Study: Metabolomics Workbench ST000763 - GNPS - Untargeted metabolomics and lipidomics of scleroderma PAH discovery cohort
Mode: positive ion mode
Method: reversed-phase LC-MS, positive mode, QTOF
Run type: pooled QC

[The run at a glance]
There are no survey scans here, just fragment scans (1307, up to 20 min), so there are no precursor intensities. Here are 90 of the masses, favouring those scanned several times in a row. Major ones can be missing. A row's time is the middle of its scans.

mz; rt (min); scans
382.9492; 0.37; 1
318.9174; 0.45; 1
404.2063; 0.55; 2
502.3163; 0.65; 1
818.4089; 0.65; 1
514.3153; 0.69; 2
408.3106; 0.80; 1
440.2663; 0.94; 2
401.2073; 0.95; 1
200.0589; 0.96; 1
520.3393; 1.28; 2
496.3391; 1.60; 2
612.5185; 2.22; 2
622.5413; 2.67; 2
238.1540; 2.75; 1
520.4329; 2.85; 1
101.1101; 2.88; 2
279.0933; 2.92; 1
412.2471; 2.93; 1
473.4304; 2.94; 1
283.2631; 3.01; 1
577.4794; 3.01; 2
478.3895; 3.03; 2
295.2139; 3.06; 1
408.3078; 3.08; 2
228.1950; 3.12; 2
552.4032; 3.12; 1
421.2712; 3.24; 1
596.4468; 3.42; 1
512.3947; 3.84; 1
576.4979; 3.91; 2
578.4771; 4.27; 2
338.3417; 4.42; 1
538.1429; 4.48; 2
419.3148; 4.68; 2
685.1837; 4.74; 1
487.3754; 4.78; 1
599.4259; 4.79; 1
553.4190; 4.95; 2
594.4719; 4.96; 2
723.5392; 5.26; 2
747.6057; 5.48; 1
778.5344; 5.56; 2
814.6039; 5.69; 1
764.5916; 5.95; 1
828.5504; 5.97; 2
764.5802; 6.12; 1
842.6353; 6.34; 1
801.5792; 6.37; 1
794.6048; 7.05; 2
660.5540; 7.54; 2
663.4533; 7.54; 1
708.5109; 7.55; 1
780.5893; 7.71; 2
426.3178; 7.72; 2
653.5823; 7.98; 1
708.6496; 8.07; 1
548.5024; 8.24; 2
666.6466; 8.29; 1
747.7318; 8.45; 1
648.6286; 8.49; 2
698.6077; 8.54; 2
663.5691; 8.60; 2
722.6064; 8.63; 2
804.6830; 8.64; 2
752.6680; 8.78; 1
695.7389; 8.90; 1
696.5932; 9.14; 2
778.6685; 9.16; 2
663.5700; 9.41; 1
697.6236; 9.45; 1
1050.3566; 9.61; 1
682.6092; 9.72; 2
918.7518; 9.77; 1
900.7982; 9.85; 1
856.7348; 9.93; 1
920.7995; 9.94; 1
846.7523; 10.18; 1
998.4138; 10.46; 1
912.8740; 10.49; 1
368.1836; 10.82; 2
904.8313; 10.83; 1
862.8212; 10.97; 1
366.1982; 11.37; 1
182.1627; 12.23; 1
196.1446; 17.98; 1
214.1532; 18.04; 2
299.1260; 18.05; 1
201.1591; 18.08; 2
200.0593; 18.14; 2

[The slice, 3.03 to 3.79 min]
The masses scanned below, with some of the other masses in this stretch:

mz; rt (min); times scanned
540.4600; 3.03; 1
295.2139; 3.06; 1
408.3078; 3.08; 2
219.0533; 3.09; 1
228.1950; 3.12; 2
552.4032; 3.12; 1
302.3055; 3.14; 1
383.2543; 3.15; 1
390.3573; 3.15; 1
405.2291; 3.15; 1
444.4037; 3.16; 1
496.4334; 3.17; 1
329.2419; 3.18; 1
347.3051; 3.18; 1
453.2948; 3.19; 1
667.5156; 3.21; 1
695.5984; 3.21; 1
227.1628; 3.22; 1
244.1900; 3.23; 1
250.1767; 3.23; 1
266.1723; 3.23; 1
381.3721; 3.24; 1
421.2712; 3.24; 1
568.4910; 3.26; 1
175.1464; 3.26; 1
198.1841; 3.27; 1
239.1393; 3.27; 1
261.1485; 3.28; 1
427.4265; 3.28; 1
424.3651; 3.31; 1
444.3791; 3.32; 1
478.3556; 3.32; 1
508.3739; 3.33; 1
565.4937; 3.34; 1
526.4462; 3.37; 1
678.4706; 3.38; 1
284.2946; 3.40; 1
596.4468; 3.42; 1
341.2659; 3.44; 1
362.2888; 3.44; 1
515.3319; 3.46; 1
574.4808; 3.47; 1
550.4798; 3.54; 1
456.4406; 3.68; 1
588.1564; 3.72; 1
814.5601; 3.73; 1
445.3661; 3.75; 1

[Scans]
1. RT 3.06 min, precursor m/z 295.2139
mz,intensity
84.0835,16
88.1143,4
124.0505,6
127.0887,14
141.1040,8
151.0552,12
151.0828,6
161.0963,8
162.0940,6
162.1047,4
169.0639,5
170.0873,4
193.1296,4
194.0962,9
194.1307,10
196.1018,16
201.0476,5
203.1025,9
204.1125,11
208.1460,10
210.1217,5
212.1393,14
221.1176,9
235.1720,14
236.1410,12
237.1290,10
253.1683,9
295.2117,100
Precursor loses C3H6 to 253.1683, C3H9N to 236.1410. No formula scored well. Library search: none.

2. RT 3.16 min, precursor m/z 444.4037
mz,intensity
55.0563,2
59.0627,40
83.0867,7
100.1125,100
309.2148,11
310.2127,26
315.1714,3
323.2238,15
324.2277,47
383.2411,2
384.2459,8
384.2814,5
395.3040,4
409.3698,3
Fragments with one fitting formula: 100.1125 C6H14N+, 83.0867 C6H11+. No formula scored well. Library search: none.

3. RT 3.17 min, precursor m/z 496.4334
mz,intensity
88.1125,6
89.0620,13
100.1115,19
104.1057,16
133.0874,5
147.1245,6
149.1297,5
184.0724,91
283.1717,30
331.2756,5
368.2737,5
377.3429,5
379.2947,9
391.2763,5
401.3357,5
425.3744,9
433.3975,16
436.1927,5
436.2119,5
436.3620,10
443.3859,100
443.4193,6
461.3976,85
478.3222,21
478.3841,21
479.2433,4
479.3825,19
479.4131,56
Precursor loses H2O + NH3 to 461.3976. Fragments with one fitting formula: 147.1245 C5H15N4O+, 100.1115 C6H14N+, 88.1125 C5H14N+. No formula scored well. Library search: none.

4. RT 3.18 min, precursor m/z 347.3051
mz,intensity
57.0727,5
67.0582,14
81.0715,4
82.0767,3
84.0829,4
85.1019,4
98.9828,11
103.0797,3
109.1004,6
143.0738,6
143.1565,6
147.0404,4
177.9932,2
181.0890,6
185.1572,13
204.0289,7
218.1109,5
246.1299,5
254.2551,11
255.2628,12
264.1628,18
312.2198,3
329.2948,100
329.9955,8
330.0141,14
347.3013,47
Tentative composition C22H39N2O+. (p = 0.53).
Fragment ions:
85.1019 = C6H13+
109.1004 = C8H13+
329.2948 = C22H37N2+ (H2O lost)

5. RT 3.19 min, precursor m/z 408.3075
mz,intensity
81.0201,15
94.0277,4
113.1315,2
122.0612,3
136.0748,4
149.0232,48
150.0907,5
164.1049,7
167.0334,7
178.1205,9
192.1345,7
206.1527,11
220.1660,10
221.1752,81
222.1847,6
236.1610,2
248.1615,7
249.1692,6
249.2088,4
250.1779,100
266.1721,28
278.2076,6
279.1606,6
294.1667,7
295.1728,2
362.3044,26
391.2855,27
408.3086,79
Tentative composition C24H42NO4+. This scan alone may not settle the call. (p = 0.64).
Fragment ions:
149.0232 = C8H5O3+
150.0907 = C9H12NO+
167.0334 = C8H7O4+
221.1752 = C11H25O4+ (C13H17N lost)
222.1847 = C14H24NO+ (C10H18O3 lost)
279.1606 = C16H23O4+ (C8H19N lost)
362.3044 = C23H40NO2+ (CH2O2 lost)
391.2855 = C24H39O4+ (NH3 lost)
408.3086 = C24H42NO4+ (precursor)

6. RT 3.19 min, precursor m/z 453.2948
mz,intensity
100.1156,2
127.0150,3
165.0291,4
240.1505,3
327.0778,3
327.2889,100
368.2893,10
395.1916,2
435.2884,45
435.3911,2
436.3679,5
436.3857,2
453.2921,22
Tentative composition C22H46O7P+. This scan alone may not settle the call. (p = 0.71).
Fragment ions:
327.2889 = C20H39O3+ (C2H7O4P lost)
435.2884 = C22H44O6P+ (H2O lost)

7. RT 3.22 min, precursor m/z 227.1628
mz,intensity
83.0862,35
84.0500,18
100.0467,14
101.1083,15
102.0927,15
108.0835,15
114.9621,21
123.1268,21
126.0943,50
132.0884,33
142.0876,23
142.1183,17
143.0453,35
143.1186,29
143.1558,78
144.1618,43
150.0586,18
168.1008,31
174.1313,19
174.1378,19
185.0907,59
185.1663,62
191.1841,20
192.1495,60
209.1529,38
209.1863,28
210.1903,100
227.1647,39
Precursor loses H2O to 209.1529. No formula scored well. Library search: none.

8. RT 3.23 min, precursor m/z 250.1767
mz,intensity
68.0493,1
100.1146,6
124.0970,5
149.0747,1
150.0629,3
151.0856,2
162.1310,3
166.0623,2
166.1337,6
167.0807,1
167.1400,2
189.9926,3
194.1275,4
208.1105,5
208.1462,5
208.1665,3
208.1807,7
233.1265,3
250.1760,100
Precursor loses C2H2O to 208.1665. Fragments with one fitting formula: 68.0493 C4H6N+. No formula scored well. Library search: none.

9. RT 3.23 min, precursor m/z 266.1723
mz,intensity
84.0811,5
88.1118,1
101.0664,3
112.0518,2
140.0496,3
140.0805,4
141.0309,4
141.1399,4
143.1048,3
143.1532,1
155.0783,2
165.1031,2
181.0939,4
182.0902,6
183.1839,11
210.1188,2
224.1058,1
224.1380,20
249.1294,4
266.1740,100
The ion is C13H25NNaO3+. This ion alone may not settle the call.

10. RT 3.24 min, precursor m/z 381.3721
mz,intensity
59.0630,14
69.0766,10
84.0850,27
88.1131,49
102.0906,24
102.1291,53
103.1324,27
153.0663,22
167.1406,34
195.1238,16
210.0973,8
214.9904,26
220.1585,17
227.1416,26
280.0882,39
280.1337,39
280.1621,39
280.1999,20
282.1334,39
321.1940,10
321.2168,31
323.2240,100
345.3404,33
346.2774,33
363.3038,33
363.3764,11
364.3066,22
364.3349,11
Tentative composition C25H49O2+. This scan alone may not settle the call.

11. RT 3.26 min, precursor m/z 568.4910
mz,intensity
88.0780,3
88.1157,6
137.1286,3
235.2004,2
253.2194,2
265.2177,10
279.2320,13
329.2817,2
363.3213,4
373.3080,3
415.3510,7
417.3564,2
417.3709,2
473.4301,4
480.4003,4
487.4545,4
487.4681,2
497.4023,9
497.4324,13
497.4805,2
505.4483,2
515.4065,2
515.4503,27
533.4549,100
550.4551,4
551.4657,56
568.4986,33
Tentative composition C34H66NO5+. This scan alone may not settle the call. (p = 0.74).
Fragment ions:
265.2177 = C17H29O2+
279.2320 = C18H31O2+
487.4545 = C33H59O2+
533.4549 = C34H61O4+ (H2O + NH3 lost)
551.4657 = C34H63O5+ (NH3 lost)
568.4986 = C34H66NO5+ (precursor)

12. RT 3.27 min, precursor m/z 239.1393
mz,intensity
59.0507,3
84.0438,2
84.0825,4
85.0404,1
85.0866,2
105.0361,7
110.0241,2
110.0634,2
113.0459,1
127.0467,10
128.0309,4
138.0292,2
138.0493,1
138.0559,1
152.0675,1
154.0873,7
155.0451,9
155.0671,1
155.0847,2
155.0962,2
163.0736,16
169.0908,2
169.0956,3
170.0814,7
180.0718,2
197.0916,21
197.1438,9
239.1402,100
Tentative composition C12H19N2O3+. This spectrum alone may not be enough to confirm it.

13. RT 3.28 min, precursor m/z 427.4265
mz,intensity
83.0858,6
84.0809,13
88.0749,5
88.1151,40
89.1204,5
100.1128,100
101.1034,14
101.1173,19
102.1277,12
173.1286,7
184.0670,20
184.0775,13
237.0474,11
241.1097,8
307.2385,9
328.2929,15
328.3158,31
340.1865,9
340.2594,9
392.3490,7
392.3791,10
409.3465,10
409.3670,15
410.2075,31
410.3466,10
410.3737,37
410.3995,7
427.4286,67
Fragments with one fitting formula: 102.1277 C6H16N+, 100.1128 C6H14N+, 84.0809 C5H10N+, 83.0858 C6H11+. No formula scored well. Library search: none.

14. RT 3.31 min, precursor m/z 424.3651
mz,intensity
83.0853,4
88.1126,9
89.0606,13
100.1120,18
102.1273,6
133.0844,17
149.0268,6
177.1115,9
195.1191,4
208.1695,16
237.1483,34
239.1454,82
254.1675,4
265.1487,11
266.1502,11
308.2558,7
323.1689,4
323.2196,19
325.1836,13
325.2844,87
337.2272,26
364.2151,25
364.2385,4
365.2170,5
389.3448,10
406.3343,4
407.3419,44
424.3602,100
Fragments with one fitting formula: 102.1273 C6H16N+, 100.1120 C6H14N+, 89.0606 C4H9O2+, 88.1126 C5H14N+. No formula scored well. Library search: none.

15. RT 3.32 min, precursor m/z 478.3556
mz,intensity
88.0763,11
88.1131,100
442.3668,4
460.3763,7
Fragments with one fitting formula: 88.1131 C5H14N+, 88.0763 C4H10NO+. Formula candidates: C25H52NO5S+ 0.36. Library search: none.

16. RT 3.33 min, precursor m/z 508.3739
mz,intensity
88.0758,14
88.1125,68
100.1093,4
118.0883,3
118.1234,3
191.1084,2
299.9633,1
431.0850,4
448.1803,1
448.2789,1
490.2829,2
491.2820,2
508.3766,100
Fragments with one fitting formula: 118.1234 C6H16NO+, 88.1125 C5H14N+, 88.0758 C4H10NO+. Formula candidates: C26H55NO6P+ 0.37. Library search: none.

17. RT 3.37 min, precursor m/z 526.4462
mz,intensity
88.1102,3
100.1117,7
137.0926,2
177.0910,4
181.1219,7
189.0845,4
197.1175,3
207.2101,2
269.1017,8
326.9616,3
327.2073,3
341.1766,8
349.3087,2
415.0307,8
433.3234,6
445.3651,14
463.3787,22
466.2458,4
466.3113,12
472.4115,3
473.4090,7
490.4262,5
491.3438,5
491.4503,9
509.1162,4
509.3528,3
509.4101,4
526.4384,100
Precursor loses 2 H2O to 490.4262. Fragments with one fitting formula: 100.1117 C6H14N+. No formula scored well. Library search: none.

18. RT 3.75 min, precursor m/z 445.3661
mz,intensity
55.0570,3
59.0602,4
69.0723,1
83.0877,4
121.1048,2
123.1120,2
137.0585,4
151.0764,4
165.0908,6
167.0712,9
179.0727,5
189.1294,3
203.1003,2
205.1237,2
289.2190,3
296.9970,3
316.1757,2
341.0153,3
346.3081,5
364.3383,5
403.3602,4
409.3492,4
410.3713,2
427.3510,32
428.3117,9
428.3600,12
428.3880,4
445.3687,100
Tentative composition C29H49O3+.

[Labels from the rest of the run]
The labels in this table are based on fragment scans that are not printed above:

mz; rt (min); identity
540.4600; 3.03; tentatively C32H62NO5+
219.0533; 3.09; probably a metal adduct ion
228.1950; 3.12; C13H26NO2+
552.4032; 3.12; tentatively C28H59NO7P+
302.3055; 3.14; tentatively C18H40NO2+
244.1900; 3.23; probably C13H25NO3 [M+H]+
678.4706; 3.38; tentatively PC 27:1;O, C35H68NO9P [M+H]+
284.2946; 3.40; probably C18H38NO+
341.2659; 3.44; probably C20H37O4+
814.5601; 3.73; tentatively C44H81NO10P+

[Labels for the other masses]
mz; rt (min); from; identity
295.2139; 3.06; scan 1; unknown
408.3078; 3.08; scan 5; tentatively C24H42NO4+
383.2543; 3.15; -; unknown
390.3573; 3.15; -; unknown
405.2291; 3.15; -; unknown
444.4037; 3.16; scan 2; unknown
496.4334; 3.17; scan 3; unknown
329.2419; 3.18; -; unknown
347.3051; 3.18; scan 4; tentatively C22H39N2O+
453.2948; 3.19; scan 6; tentatively C22H46O7P+
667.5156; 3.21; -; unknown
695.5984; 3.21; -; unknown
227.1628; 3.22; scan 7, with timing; probably [M+H-NH3]+ of the molecule that gives 244.1900 (C13H25NO3)
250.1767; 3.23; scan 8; unknown
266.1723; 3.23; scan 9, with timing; probably [M+Na]+ of the molecule that gives 244.1900 (C13H25NO3)
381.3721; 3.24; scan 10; tentatively C25H49O2+
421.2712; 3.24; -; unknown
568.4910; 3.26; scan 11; tentatively C34H66NO5+
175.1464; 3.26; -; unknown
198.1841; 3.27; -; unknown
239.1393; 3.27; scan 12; tentatively C12H19N2O3+
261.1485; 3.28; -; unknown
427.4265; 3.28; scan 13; unknown
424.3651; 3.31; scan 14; unknown
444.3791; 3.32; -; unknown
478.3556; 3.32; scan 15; unknown
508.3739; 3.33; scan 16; unknown
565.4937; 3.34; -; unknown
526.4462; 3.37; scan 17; unknown
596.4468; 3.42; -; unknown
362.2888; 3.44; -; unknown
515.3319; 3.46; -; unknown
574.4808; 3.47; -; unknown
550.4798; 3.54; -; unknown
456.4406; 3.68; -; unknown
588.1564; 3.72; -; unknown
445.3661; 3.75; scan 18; tentatively C29H49O3+

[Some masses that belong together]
- At 3.23 min, 3 masses probably come from one molecule, C13H25NO3: 244.1900 [M+H]+, 266.1723 [M+Na]+ and 227.1628 [M+H-NH3]+.